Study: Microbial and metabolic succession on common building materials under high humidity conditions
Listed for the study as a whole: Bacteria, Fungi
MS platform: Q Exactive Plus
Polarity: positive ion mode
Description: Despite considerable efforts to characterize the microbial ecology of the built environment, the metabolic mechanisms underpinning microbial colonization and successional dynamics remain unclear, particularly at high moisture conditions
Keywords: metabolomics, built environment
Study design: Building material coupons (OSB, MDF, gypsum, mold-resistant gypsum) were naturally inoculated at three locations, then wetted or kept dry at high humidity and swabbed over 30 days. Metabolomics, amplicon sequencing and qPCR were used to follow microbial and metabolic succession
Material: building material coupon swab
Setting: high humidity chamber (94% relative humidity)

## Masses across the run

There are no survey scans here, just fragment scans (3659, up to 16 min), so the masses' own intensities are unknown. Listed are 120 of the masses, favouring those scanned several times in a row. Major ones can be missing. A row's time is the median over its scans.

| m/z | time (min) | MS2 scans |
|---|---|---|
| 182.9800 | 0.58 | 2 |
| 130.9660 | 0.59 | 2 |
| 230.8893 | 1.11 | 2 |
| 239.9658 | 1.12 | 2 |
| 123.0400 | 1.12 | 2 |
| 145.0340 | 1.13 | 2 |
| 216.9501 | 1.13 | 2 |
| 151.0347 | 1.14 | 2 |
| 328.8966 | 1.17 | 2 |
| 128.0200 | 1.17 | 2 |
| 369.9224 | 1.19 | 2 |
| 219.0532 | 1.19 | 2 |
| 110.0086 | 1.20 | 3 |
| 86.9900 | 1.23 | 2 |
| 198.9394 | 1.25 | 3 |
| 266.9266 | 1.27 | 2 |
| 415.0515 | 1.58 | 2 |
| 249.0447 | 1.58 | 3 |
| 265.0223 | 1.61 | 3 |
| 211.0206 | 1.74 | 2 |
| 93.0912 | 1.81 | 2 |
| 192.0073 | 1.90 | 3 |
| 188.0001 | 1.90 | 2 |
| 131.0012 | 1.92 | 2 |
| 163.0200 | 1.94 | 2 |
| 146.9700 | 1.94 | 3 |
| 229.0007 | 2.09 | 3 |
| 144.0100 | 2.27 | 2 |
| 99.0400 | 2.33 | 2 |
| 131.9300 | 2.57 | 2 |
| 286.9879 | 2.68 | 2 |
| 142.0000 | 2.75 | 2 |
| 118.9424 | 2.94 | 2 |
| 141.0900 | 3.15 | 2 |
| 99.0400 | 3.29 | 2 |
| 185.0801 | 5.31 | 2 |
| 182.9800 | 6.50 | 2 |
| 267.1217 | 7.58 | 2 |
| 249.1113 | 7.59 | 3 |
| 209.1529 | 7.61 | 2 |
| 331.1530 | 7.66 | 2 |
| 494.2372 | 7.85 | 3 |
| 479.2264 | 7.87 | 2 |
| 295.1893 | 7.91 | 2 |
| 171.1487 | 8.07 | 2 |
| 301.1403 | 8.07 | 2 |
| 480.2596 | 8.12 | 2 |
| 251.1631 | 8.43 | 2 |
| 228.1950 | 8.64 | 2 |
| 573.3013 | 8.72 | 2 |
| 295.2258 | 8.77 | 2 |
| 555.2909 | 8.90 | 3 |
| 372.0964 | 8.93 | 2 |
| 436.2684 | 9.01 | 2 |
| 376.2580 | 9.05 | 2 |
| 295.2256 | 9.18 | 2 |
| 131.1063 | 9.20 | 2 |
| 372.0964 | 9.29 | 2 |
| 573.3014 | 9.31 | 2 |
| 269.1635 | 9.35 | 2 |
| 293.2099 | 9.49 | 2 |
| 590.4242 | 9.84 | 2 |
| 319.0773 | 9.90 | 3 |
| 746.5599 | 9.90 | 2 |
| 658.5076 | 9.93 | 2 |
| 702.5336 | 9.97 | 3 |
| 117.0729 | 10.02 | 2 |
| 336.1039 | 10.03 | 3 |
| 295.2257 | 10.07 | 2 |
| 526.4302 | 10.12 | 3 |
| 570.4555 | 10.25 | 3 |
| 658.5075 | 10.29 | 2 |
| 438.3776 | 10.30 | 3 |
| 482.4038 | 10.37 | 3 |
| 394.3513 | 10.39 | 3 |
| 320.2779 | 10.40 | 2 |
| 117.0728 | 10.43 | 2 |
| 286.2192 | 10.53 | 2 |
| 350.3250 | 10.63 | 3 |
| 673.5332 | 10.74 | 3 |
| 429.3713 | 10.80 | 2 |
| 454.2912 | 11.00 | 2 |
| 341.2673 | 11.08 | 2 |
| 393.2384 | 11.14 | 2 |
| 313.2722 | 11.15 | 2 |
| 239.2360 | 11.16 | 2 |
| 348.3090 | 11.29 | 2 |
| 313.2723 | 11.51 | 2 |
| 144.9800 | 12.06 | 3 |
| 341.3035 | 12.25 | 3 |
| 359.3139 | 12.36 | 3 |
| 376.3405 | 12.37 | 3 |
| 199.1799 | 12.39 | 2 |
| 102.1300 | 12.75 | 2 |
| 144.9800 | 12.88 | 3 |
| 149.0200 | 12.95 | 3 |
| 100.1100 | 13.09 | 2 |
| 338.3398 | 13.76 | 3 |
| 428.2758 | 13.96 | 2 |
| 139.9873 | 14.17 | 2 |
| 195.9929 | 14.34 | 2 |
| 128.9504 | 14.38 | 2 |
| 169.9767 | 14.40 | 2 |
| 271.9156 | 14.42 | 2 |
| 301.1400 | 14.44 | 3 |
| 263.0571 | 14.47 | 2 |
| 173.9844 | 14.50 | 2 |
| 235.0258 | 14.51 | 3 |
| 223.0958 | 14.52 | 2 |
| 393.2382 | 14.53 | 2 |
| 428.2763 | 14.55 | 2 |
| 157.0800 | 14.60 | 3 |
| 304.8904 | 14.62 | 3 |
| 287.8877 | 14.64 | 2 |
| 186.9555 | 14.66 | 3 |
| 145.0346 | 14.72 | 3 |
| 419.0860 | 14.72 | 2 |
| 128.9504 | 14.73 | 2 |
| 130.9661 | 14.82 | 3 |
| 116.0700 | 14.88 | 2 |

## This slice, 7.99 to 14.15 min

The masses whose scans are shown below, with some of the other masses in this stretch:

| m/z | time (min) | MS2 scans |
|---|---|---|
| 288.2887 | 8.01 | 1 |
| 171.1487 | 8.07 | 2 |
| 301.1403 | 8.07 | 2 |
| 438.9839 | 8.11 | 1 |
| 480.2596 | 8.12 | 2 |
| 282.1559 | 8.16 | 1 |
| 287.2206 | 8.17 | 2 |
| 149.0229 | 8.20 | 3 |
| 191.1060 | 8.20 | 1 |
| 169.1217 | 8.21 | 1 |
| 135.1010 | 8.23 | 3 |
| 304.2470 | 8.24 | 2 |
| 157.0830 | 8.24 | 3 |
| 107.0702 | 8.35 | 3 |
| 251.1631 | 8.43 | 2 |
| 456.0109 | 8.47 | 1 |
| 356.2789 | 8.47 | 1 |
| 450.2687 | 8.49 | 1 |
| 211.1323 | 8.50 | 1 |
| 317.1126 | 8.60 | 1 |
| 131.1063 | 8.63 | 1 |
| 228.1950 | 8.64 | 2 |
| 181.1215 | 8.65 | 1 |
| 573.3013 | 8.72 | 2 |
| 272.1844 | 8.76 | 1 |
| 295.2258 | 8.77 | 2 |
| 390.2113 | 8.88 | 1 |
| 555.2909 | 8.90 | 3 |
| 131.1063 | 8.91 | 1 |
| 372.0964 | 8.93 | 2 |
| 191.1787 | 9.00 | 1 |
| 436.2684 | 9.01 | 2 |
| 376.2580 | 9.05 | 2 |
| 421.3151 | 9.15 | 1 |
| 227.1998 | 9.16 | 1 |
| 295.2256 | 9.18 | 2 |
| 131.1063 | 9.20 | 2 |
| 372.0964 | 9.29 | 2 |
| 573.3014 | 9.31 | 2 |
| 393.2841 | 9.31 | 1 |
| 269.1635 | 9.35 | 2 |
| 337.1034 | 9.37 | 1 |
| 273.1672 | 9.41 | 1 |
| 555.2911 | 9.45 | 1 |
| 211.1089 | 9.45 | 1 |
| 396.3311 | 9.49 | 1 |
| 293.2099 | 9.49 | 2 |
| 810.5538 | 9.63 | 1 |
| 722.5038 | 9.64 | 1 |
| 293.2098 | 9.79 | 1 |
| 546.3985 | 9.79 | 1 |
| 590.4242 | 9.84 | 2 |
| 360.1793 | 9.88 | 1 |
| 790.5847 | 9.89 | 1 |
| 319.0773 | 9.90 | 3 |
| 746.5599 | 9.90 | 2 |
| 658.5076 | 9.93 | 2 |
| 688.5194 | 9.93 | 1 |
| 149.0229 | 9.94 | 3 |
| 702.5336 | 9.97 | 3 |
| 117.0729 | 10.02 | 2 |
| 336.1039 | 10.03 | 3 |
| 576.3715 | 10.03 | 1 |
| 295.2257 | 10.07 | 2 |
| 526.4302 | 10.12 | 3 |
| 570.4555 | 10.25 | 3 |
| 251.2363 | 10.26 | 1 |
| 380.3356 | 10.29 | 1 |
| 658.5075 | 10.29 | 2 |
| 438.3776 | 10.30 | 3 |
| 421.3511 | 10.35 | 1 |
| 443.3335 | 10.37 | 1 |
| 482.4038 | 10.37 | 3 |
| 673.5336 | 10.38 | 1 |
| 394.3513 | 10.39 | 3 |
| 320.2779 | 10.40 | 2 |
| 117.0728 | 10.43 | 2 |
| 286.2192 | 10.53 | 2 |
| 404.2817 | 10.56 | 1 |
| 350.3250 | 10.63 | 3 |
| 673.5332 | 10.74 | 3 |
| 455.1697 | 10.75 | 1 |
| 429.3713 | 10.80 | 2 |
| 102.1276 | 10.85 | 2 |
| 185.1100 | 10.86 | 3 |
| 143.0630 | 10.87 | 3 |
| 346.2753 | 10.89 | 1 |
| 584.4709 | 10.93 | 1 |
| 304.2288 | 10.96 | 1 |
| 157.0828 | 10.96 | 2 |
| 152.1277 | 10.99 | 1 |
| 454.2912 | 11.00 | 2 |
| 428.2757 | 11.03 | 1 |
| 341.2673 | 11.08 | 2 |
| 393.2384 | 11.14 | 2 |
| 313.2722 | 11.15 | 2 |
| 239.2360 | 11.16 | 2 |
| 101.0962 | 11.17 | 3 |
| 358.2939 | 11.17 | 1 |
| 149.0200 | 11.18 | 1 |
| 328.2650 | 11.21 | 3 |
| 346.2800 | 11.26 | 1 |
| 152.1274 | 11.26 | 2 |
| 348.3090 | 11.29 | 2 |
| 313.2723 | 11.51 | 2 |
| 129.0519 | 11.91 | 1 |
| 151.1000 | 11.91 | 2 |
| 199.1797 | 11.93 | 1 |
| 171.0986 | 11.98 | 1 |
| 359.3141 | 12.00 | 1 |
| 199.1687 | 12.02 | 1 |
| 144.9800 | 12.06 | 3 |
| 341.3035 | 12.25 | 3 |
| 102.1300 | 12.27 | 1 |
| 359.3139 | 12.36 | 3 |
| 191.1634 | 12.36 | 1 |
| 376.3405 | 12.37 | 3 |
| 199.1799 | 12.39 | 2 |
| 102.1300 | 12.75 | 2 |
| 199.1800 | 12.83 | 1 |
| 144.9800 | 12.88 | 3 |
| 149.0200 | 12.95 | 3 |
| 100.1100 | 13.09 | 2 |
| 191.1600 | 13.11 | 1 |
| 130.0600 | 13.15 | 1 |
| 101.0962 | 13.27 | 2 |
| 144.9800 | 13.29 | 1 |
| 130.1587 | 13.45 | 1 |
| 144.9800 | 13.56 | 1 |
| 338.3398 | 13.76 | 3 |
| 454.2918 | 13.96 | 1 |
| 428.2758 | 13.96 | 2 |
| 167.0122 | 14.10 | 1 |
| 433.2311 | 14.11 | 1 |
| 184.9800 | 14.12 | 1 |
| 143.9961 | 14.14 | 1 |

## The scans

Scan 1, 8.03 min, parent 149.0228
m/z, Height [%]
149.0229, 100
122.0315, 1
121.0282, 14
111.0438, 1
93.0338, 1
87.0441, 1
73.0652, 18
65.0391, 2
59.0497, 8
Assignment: The ion is C8H5O3+. May be an in-source fragment.

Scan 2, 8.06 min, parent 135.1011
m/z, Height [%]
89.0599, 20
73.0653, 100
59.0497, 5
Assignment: Likely 2-(2-Ethoxyethoxy)ethanol, CCOCCOCCO (C6H14O3, [M+H]+). Class: Organooxygen compounds.
Assigned peaks:
  89.0599 = C4H9O2+
  73.0653 = C4H9O+ (piece *CCOCC)
  59.0497 = C3H7O+
Structure candidates for C6H14O3 [M+H]+, most likely first:
  0.80 2-(2-Ethoxyethoxy)ethanol, CCOCCOCCO
  0.20 not listed

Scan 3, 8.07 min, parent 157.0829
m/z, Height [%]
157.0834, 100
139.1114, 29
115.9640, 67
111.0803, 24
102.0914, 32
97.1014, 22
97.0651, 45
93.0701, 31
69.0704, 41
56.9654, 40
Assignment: Tentative composition C6H14NaO3+. This scan alone may not settle the call. Some main peaks are unassigned, so the spectrum may be mixed.

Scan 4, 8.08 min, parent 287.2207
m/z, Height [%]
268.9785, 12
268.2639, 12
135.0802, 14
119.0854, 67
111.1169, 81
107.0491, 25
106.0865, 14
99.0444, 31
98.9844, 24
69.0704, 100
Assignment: Likely 2,2,4-Trimethyl-1,3-pentadienol diisobutyrate, CC(C)C(=O)OCC(C)(C)C(OC(=O)C(C)C)C(C)C (C16H30O4, [M+H]+). Class: Carboxylic acids and derivatives.
Assigned peaks:
  135.0802 = C9H11O+
  119.0854 = C9H11+
  111.1169 = C8H15+
  107.0491 = C7H7O+
  99.0444 = C5H7O2+
  69.0704 = C5H9+
Structure candidates for C16H30O4 [M+H]+, most likely first:
  0.78 2,2,4-Trimethyl-1,3-pentadienol diisobutyrate, CC(C)C(=O)OCC(C)(C)C(OC(=O)C(C)C)C(C)C
  0.22 not listed

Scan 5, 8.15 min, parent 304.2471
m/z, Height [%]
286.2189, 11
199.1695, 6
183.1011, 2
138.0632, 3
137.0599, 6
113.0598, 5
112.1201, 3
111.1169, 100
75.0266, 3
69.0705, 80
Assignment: Likely 2,2,4-Trimethyl-1,3-pentadienol diisobutyrate, CC(C)C(=O)OCC(C)(C)C(OC(=O)C(C)C)C(C)C (C16H30O4, [M+NH4]+). Class: Carboxylic acids and derivatives.
Assigned peaks:
  199.1695 = C12H23O2+
  137.0599 = C8H9O2+
  113.0598 = C6H9O2+
  111.1169 = C8H15+
  69.0705 = C5H9+
Structure candidates for C16H30O4 [M+NH4]+, most likely first:
  0.87 2,2,4-Trimethyl-1,3-pentadienol diisobutyrate, CC(C)C(=O)OCC(C)(C)C(OC(=O)C(C)C)C(C)C
  0.13 not listed

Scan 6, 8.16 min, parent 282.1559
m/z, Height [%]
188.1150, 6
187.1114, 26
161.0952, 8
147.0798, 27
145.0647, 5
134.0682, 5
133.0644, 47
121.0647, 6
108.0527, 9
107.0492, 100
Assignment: Not annotated.

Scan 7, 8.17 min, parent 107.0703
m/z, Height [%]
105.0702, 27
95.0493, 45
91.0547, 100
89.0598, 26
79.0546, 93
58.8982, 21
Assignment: The ion is C4H11O3+. This scan alone may not settle the call.

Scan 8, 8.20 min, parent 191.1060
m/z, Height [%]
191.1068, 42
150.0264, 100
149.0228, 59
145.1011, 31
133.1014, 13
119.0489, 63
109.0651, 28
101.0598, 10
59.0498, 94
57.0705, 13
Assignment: The ion is C12H15O2+.
Assigned peaks:
  191.1068 = precursor
  145.1011 = C11H13+
  133.1014 = C10H13+
  119.0489 = C8H7O+
  109.0651 = C7H9O+
  101.0598 = C5H9O2+
  59.0498 = C3H7O+
  57.0705 = C4H9+

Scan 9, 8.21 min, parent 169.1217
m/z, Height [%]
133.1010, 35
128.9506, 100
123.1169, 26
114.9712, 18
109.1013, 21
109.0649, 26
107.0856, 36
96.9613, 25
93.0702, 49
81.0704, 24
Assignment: Likely formula C10H16O2 ([M+H]+, ion C10H17O2+).
Assigned peaks:
  133.1010 = C10H13+
  123.1169 = C9H15+
  109.1013 = C8H13+
  109.0649 = C7H9O+
  107.0856 = C8H11+
  93.0702 = C7H9+
  81.0704 = C6H9+

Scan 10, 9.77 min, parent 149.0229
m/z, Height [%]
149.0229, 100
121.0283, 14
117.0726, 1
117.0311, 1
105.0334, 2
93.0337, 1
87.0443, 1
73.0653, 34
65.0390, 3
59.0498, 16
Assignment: The ion is C8H5O3+. This scan alone may not settle the call.

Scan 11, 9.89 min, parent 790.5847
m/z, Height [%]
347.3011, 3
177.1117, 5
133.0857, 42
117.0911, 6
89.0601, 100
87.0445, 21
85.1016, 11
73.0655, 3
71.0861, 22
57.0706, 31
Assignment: Likely formula C39H80O14 ([M+NH4]+, ion C39H84NO14+). Class: Organooxygen compounds.
Assigned peaks:
  177.1117 = C8H17O4+
  133.0857 = C6H13O3+
  117.0911 = C6H13O2+
  89.0601 = C4H9O2+
  87.0445 = C4H7O2+
  85.1016 = C6H13+
  71.0861 = C5H11+
  57.0706 = C4H9+
Structure candidates for C39H80O14 [M+NH4]+, most likely first:
  0.26 CCCCCCCCCCCCCOCCOCCOCCOCCOCCOCCOCCOCCOCCOCCOCCOCCOCCO
  0.05 CC(C)CCCCCCCCCCOCCOCCOCCOCCOCCOCCOCCOCCOCCOCCOCCOCCOCCO
  0.69 not listed

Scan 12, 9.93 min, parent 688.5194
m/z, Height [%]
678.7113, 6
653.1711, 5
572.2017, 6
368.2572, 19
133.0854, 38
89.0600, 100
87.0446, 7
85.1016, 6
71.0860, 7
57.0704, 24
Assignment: Tentatively CCCCCCCCCCCCOCCOCCOCCOCCOCCOCCOCCOCCOCCOCCOCCO or a related isomer (C34H70O12, [M+NH4]+). Class: Organooxygen compounds.
Assigned peaks:
  368.2572 = C24H34NO2+
  133.0854 = C6H13O3+
  89.0600 = C4H9O2+
  87.0446 = C4H7O2+
  85.1016 = C6H13+
  71.0860 = C5H11+
  57.0704 = C4H9+

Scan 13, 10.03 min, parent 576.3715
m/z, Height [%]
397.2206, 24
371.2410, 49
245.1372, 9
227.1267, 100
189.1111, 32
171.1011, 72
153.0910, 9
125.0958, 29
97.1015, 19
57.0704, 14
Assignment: Tentative composition C29H54NO10+.
Assigned peaks:
  371.2410 = C20H35O6+
  245.1372 = C12H21O5+
  227.1267 = C12H19O4+
  189.1111 = C9H17O4+
  171.1011 = C9H15O3+
  153.0910 = C9H13O2+
  125.0958 = C8H13O+
  97.1015 = C7H13+
  57.0704 = C4H9+

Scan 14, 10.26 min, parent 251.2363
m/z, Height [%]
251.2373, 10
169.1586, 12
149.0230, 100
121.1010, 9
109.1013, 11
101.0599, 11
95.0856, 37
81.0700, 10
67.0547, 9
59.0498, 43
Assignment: Tentative composition C17H31O+.

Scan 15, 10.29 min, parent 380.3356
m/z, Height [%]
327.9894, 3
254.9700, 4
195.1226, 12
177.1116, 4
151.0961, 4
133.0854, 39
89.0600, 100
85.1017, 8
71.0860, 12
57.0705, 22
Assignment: Likely 3,6,9,12-Tetraoxatetracosan-1-ol, CCCCCCCCCCCCOCCOCCOCCOCCO or a close isomer (C20H42O5, [M+NH4]+). Class: Organooxygen compounds.
Assigned peaks:
  195.1226 = C8H19O5+
  151.0961 = C6H15O4+
  85.1017 = C6H13+
  71.0860 = C5H11+
  57.0705 = C4H9+

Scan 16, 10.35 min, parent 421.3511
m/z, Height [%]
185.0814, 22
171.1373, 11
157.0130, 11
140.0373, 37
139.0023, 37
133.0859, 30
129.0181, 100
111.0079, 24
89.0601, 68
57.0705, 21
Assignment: The ion is C23H49O6+. This ion alone may not settle the call.

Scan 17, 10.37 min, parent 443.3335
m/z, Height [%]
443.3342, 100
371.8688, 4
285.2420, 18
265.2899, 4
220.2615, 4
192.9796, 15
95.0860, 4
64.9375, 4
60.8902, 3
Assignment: The ion is C23H48NaO6+. This ion alone may not settle the call.

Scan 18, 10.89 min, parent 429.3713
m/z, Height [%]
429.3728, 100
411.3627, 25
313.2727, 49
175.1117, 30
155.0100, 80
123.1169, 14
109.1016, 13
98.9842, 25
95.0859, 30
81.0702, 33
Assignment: Likely formula C29H48O2 ([M+H]+, ion C29H49O2+). Class: Steroids and steroid derivatives.
Assigned peaks:
  429.3728 = precursor
  411.3627 = C29H47O+
  175.1117 = C12H15O+
  123.1169 = C9H15+
  109.1016 = C8H13+
  95.0859 = C7H11+
  81.0702 = C6H9+
Structure candidates for C29H48O2 [M+H]+, most likely first:
  0.18 CCC(CCC(C)C1CCC2C3C(=O)C=C4CC(O)CCC4(C)C3CCC12C)C(C)C
  0.08 6alpha-hydroxystigmast-4-en-3-one, CCC(CCC(C)C1CCC2C3CC(O)C4=CC(=O)CCC4(C)C3CCC12C)C(C)C
  0.04 CCC(CCC(C)C1CCC2C3C(C=O)=C4CC(O)CCC4(C)C3CCC12C)C(C)C
  0.70 not listed

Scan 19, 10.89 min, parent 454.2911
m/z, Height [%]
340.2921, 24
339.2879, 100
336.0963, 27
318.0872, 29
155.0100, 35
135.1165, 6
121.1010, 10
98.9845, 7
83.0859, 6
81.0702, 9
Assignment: Low-mass fragments fit 135.1165 C10H15+, 121.1010 C9H13+, 83.0859 C6H11+, 81.0702 C6H9+.

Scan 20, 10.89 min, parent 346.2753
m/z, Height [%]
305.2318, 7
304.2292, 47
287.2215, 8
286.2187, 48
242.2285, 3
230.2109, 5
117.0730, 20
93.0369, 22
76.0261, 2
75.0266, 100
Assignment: Losses from the precursor: C3H6 to 304.2292. Formula candidates: C19H40NO2S+ 0.13.

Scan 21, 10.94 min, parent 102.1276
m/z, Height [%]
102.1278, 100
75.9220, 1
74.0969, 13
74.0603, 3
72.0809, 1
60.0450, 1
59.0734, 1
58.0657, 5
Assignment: Likely formula C6H15N ([M+H]+, ion C6H16N+). Class: Organonitrogen compounds.
Assigned peaks:
  102.1278 = precursor
  74.0969 = C4H12N+
  72.0809 = C4H10N+
  58.0657 = C3H8N+
Structure candidates for C6H15N [M+H]+, most likely first:
  0.57 Triethylamine, CCN(CC)CC
  0.43 not listed

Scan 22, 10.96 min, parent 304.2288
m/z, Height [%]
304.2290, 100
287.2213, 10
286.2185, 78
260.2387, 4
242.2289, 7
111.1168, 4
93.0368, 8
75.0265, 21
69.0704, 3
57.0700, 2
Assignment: Losses from the precursor: H2O to 286.2185. Low-mass fragments fit 111.1168 C8H15+. Formula candidates: C16H34NO2S+ 0.32.

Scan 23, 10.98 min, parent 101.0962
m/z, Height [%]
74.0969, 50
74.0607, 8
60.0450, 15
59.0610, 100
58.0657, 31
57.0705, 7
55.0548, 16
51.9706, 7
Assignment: Tentative composition C6H13O+. This scan alone may not settle the call. Some main peaks are unassigned, so the spectrum may be mixed.

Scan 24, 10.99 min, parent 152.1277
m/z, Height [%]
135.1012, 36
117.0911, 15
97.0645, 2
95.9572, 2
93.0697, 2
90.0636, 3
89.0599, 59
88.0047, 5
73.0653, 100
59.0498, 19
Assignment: Likely 2-(2-Ethoxyethoxy)ethanol, CCOCCOCCO (C6H14O3, [M+NH4]+). Class: Organooxygen compounds.
Assigned peaks:
  135.1012 = C6H15O3+
  117.0911 = C6H13O2+
  89.0599 = C4H9O2+
  73.0653 = C4H9O+ (piece *CCOCC)
  59.0498 = C3H7O+
Structure candidates for C6H14O3 [M+NH4]+, most likely first:
  0.81 2-(2-Ethoxyethoxy)ethanol, CCOCCOCCO
  0.19 not listed

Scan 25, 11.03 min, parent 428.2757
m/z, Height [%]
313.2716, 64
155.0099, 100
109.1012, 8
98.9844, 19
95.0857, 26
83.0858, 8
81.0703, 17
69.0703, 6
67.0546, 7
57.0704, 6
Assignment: Likely the lipid LPA 16:0 (C19H39O7P, [M+NH4]+).
Assigned peaks:
  155.0099 = C3H8O5P+
  109.1012 = C8H13+
  98.9844 = H4O4P+
  95.0857 = C7H11+
  83.0858 = C6H11+
  81.0703 = C6H9+
  69.0703 = C5H9+
  67.0546 = C5H7+
  57.0704 = C4H9+

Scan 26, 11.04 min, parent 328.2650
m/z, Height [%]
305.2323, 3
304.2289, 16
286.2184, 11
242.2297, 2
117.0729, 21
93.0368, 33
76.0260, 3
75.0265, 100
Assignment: Losses from the precursor: C3H6 to 286.2184. Formula candidates: C19H38NOS+ 0.17.

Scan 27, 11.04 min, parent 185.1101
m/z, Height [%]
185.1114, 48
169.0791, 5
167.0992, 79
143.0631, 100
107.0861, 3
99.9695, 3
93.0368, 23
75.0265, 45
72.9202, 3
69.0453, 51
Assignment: Losses from the precursor: H2O to 167.0992, C3H6 to 143.0631. Low-mass fragments fit 69.0453 C3H5N2+.

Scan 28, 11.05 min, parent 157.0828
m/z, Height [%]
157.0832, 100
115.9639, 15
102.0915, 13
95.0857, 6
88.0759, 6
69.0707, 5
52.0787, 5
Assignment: Tentative composition C6H14NaO3+.

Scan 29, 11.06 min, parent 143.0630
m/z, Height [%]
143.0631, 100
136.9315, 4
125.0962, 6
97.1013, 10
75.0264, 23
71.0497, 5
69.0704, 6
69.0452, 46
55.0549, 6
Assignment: Tentative composition C6H11N2S+.
Assigned peaks:
  143.0631 = precursor
  75.0264 = C3H7S+
  69.0704 = C5H9+
  69.0452 = C3H5N2+
  55.0549 = C4H7+
Structure candidates for C6H10N2S [M+H]+, most likely first:
  0.46 3-imidazol-1-ylpropane-1-thiol, SCCCn1ccnc1
  0.54 not listed

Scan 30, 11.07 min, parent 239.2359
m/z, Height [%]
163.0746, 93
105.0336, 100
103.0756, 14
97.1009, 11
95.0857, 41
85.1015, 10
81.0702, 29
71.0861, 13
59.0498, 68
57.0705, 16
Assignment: The ion is C16H31O+.

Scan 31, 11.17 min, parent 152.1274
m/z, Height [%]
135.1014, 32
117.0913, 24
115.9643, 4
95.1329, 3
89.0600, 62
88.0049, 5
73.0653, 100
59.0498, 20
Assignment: Likely 2-(2-Ethoxyethoxy)ethanol, CCOCCOCCO (C6H14O3, [M+NH4]+). Class: Organooxygen compounds.
Assigned peaks:
  135.1014 = C6H15O3+
  117.0913 = C6H13O2+
  89.0600 = C4H9O2+
  73.0653 = C4H9O+ (piece *CCOCC)
  59.0498 = C3H7O+
Structure candidates for C6H14O3 [M+NH4]+, most likely first:
  0.81 2-(2-Ethoxyethoxy)ethanol, CCOCCOCCO
  0.19 not listed

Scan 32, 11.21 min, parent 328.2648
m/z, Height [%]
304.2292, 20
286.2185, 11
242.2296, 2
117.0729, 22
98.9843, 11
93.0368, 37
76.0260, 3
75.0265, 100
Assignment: Losses from the precursor: C3H6 to 286.2185. Formula candidates: C19H38NOS+ 0.10.

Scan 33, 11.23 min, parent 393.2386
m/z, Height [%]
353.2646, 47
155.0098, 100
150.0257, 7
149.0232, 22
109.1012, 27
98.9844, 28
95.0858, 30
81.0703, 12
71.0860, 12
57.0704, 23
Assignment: The ion is C19H38O6P+. Class: Glycerophospholipids.
Assigned peaks:
  155.0098 = C3H8O5P+
  149.0232 = C8H5O3+
  109.1012 = C8H13+
  98.9844 = H4O4P+
  95.0858 = C7H11+
  81.0703 = C6H9+
  71.0860 = C5H11+
  57.0704 = C4H9+

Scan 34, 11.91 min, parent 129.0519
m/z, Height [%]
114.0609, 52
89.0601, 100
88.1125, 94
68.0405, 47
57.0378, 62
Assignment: Tentative composition C4H10NaO3+. Some main peaks are unassigned, so the spectrum may be mixed.

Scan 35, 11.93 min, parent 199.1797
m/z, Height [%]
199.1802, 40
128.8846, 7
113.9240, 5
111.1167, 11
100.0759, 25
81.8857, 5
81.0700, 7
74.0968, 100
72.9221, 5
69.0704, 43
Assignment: Tentative composition C11H23N2O+.
Assigned peaks:
  199.1802 = precursor
  111.1167 = C8H15+
  100.0759 = C5H10NO+
  81.0700 = C6H9+
  74.0968 = C4H12N+
  69.0704 = C5H9+
Structure candidates for C11H22N2O [M+H]+, most likely first:
  0.14 N-(2,2,6,6-tetramethylpiperidin-4-yl)acetamide, CC(=O)NC1CC(C)(C)NC(C)(C)C1
  0.05 3-cyclohexyl-1,1-diethylurea, CCN(CC)C(=O)NC1CCCCC1
  0.81 not listed

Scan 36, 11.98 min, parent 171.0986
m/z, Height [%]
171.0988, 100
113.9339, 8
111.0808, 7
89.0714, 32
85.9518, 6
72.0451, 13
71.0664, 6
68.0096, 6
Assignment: No confident match or formula.

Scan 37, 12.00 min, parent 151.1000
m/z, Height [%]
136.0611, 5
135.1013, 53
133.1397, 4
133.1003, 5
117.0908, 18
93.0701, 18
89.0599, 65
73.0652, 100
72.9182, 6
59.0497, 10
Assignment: Low-mass fragments fit 93.0701 C7H9+.

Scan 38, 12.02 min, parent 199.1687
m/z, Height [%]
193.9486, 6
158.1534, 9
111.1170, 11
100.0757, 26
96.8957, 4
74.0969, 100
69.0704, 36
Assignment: The ion is C12H23O2+. This scan alone may not settle the call. Some main peaks are unassigned, so the spectrum may be mixed.

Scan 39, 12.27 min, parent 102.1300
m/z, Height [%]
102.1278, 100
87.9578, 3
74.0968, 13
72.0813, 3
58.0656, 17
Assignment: Likely formula C6H15N ([M+H]+, ion C6H16N+). Class: Organonitrogen compounds.
Assigned peaks:
  102.1278 = precursor
  74.0968 = C4H12N+
  72.0813 = C4H10N+
  58.0656 = C3H8N+
Structure candidates for C6H15N [M+H]+, most likely first:
  0.32 Triethylamine, CCN(CC)CC
  0.23 hexylamine, CCCCCCN
  0.06 methanidyl(pentan-2-yl)azanium, [CH2-][NH2+]C(C)CCC
  0.03 N,N-dimethylbutylamine, CCCCN(C)C
  0.36 not listed

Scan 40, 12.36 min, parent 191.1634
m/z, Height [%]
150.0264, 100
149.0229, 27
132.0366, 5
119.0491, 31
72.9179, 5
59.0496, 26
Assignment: Tentative composition C10H23O3+. Some main peaks are unassigned, so the spectrum may be mixed.

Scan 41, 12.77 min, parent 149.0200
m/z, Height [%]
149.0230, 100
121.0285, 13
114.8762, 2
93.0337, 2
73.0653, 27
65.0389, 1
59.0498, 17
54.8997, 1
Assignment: Low-mass fragments fit 65.0389 C5H5+.

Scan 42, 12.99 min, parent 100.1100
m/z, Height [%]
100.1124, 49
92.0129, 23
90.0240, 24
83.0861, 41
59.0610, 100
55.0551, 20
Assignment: Tentative composition C6H14N+.

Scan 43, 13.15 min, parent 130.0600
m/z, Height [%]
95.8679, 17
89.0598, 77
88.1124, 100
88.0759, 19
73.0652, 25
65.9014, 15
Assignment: Unknown.

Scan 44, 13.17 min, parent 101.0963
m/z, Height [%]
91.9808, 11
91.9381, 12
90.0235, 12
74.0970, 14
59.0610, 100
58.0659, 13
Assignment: Low-mass fragments fit 59.0610 C2H7N2+, 58.0659 C3H8N+.

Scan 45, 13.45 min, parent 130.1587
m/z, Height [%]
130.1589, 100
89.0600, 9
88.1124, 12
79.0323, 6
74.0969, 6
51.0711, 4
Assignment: The ion is C8H20N+.

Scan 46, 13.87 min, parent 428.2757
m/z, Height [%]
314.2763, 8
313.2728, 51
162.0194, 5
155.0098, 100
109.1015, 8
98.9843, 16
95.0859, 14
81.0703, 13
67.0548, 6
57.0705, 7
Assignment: Likely the lipid LPA 16:0 (C19H39O7P, [M+NH4]+).
Assigned peaks:
  155.0098 = C3H8O5P+
  109.1015 = C8H13+
  98.9843 = H4O4P+
  95.0859 = C7H11+
  81.0703 = C6H9+
  67.0548 = C5H7+
  57.0705 = C4H9+

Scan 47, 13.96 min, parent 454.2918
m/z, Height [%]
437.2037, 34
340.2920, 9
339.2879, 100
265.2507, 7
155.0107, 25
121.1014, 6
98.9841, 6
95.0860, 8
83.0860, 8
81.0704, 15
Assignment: The ion is C21H45NO7P+.

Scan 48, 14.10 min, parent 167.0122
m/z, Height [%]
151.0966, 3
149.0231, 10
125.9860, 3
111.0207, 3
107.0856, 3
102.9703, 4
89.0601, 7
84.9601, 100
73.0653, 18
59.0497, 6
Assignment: Reads as inorganic or metal-containing ion.

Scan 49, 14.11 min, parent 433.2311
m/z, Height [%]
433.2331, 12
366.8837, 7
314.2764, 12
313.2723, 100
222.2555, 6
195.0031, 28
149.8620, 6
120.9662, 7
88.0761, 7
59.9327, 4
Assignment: Tentative composition C19H39NaO7P+. This scan alone may not settle the call.

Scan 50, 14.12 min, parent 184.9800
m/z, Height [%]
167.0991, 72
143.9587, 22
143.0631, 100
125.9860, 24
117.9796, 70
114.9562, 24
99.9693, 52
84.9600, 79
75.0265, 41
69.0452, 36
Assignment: Reads as inorganic or metal-containing ion.

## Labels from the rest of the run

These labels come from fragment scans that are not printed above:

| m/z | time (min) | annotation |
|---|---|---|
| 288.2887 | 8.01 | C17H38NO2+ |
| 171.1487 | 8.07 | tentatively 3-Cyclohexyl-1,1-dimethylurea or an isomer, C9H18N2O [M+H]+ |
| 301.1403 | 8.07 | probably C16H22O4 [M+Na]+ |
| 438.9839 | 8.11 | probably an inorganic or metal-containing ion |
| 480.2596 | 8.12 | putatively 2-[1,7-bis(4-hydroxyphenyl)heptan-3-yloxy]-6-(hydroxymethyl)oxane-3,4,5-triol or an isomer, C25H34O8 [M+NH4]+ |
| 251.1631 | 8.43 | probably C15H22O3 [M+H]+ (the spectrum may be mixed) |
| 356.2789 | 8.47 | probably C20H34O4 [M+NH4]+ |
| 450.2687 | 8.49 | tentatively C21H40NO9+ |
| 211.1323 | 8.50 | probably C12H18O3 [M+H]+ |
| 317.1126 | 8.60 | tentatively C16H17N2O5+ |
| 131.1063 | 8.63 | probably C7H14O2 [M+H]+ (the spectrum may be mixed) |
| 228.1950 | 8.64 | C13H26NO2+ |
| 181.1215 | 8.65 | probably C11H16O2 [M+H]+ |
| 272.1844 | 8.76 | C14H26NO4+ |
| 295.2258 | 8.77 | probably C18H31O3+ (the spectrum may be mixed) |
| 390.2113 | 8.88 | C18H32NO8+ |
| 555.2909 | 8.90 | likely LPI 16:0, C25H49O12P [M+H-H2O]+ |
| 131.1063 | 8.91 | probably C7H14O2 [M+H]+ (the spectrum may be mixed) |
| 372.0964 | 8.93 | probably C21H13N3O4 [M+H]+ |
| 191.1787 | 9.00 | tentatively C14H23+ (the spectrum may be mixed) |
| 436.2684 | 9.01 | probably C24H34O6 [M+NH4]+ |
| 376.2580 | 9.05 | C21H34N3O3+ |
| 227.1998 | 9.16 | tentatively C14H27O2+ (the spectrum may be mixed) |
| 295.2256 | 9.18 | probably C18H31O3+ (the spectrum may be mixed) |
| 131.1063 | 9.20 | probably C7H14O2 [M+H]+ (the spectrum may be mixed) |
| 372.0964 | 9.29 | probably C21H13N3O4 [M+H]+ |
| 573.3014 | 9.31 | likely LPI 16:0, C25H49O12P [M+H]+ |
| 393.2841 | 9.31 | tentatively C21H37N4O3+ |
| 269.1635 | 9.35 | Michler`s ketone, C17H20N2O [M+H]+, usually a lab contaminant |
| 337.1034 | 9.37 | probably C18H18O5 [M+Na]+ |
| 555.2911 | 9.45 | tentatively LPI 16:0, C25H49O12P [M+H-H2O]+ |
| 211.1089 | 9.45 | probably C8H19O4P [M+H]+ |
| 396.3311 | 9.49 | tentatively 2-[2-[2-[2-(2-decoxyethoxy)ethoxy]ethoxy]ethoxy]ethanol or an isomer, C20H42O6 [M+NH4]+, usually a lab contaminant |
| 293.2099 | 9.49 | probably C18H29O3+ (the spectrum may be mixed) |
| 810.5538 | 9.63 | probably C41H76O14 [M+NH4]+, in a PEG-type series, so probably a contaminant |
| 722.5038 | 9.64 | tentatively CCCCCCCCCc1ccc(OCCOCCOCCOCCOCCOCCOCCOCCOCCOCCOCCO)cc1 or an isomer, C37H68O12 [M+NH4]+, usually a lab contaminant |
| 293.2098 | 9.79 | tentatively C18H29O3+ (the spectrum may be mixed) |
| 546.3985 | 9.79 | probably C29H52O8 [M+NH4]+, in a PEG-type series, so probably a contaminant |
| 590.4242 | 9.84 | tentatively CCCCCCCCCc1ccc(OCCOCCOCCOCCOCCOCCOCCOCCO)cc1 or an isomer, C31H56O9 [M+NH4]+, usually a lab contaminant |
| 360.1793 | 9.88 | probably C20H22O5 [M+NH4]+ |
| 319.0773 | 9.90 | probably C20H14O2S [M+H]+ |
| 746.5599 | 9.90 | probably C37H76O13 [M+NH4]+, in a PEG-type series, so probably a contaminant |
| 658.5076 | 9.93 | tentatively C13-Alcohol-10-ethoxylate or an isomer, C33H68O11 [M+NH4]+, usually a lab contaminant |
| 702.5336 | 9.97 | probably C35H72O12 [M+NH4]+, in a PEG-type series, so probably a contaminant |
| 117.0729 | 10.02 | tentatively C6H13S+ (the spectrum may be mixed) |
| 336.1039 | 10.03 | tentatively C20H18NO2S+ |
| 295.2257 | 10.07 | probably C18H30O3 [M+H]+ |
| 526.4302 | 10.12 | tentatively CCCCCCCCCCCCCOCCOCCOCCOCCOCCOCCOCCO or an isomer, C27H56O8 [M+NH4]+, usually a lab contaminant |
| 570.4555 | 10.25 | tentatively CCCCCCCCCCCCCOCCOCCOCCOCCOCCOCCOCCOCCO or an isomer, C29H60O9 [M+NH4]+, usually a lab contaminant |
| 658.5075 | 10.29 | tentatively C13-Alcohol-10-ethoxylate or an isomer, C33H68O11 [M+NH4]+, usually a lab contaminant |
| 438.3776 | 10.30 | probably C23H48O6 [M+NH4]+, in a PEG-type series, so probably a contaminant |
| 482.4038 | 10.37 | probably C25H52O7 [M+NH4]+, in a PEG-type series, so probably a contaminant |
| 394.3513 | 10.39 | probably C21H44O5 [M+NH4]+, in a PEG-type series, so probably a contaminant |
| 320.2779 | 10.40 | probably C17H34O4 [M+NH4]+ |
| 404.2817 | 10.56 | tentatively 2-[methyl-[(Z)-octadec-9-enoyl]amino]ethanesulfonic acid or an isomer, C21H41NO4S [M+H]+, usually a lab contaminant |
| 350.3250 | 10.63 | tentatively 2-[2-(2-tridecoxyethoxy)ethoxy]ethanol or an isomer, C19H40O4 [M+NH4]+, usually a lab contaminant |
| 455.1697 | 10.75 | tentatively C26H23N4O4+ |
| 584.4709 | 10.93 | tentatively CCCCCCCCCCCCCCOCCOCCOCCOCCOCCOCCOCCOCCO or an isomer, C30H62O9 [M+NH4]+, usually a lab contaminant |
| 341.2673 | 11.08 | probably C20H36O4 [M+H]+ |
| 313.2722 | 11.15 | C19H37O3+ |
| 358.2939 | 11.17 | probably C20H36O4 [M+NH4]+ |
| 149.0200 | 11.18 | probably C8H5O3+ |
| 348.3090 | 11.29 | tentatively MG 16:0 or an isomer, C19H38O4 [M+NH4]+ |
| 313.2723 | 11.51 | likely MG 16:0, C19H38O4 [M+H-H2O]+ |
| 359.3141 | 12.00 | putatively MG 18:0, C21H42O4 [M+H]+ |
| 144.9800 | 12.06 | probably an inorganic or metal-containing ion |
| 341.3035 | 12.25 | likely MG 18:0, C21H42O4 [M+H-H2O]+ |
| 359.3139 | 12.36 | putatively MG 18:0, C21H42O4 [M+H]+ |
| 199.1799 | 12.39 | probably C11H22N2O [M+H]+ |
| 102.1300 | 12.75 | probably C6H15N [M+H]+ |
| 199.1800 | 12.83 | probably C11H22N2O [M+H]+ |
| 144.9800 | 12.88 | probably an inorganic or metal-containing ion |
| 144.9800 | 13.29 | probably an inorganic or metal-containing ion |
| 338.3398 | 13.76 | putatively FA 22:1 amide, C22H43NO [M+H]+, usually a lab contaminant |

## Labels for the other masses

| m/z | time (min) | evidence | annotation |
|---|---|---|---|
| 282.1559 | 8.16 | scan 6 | unlabelled |
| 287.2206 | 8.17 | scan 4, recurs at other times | likely 2,2,4-Trimethyl-1,3-pentadienol diisobutyrate, C16H30O4 [M+H]+, usually a lab contaminant (perhaps background, or a peak's tail) |
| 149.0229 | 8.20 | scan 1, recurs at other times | probably C8H5O3+ (perhaps background, or a peak's tail) |
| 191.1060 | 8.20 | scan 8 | C12H15O2+ |
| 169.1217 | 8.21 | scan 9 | probably C10H16O2 [M+H]+ |
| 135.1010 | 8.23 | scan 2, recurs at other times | likely 2-(2-Ethoxyethoxy)ethanol, C6H14O3 [M+H]+, usually a lab contaminant (perhaps background, or a peak's tail) |
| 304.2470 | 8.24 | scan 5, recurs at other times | likely 2,2,4-Trimethyl-1,3-pentadienol diisobutyrate, C16H30O4 [M+NH4]+, usually a lab contaminant (perhaps background, or a peak's tail) |
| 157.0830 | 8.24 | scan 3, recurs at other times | tentatively C6H14NaO3+ (the spectrum may be mixed) (perhaps background, or a peak's tail) |
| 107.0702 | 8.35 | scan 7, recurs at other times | probably C4H11O3+ (perhaps background, or a peak's tail) |
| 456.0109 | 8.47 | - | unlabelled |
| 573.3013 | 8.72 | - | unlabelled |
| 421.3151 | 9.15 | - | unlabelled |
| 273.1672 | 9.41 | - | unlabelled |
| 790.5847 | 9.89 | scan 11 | probably C39H80O14 [M+NH4]+, in a PEG-type series, so probably a contaminant |
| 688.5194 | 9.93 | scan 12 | tentatively CCCCCCCCCCCCOCCOCCOCCOCCOCCOCCOCCOCCOCCOCCOCCO or an isomer, C34H70O12 [M+NH4]+, usually a lab contaminant |
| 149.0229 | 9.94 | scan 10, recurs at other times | probably C8H5O3+ (perhaps background, or a peak's tail) |
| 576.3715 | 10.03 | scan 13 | tentatively C29H54NO10+ |
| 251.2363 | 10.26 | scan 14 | tentatively C17H31O+ |
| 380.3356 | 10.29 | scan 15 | likely 3,6,9,12-Tetraoxatetracosan-1-ol or an isomer, C20H42O5 [M+NH4]+, usually a lab contaminant |
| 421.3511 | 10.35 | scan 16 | probably C23H49O6+ |
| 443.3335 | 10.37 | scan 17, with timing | probably [M+Na]+ of the molecule that gives 438.3776 (C23H48O6), in a PEG-type series, so probably a contaminant |
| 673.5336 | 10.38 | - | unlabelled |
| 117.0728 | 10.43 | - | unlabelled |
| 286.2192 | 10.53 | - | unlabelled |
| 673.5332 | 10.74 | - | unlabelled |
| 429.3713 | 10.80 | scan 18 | probably C29H48O2 [M+H]+ |
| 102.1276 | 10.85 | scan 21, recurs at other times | probably C6H15N [M+H]+ (perhaps background, or a peak's tail) |
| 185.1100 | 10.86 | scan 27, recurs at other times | unlabelled (perhaps background, or a peak's tail) |
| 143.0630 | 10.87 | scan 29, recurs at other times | tentatively C6H11N2S+ (perhaps background, or a peak's tail) |
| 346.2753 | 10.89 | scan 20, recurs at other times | unlabelled (perhaps background, or a peak's tail) |
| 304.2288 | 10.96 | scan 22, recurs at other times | unlabelled (perhaps background, or a peak's tail) |
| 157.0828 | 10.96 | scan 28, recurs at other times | tentatively C6H14NaO3+ (perhaps background, or a peak's tail) |
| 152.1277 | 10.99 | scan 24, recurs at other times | likely 2-(2-Ethoxyethoxy)ethanol, C6H14O3 [M+NH4]+, usually a lab contaminant (perhaps background, or a peak's tail) |
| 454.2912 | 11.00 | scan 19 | unlabelled |
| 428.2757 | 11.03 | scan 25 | likely LPA 16:0, C19H39O7P [M+NH4]+ |
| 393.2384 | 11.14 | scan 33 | C19H38O6P+ |
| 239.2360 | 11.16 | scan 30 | probably C16H31O+ |
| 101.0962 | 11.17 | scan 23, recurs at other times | tentatively C6H13O+ (the spectrum may be mixed) (perhaps background, or a peak's tail) |
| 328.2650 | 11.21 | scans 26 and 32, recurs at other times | unlabelled (perhaps background, or a peak's tail) |
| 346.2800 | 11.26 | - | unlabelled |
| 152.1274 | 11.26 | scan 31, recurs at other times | likely 2-(2-Ethoxyethoxy)ethanol, C6H14O3 [M+NH4]+, usually a lab contaminant (perhaps background, or a peak's tail) |
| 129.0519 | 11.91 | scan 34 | tentatively C4H10NaO3+ (the spectrum may be mixed) |
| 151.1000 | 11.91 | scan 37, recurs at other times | unlabelled (perhaps background, or a peak's tail) |
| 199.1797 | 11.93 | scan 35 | tentatively C11H23N2O+ |
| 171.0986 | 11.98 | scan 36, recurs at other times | unlabelled (perhaps background, or a peak's tail) |
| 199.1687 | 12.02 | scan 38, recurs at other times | probably C12H23O2+ (the spectrum may be mixed) (perhaps background, or a peak's tail) |
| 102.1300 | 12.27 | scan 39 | probably C6H15N [M+H]+ |
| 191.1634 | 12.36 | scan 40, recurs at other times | tentatively C10H23O3+ (the spectrum may be mixed) (perhaps background, or a peak's tail) |
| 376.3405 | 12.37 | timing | probably [M+NH4]+ of the molecule that gives 359.3139 (putatively MG 18:0) |
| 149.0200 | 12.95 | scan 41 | unlabelled |
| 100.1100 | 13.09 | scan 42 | tentatively C6H14N+ |
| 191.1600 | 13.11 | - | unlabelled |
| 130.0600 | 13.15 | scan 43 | unlabelled |
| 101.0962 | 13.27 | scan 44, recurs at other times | unlabelled (perhaps background, or a peak's tail) |
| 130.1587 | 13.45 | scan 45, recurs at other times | probably C8H20N+ (perhaps background, or a peak's tail) |
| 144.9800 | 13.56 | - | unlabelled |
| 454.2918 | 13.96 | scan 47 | probably C21H45NO7P+ |
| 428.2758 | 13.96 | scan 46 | likely LPA 16:0, C19H39O7P [M+NH4]+ |
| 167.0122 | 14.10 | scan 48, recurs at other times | probably an inorganic or metal-containing ion (perhaps background, or a peak's tail) |
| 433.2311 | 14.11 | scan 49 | tentatively C19H39NaO7P+ |
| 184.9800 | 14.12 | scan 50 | probably an inorganic or metal-containing ion |
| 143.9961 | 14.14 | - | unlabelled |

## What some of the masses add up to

- At 10.30 min, 2 masses probably come from one molecule, C23H48O6, in a PEG-type series, so probably a contaminant: 438.3776 [M+NH4]+ and 443.3335 [M+Na]+.
- At 12.36 min, 2 masses probably come from one molecule, putatively MG 18:0 (C21H42O4): 359.3139 [M+H]+ and 376.3405 [M+NH4]+.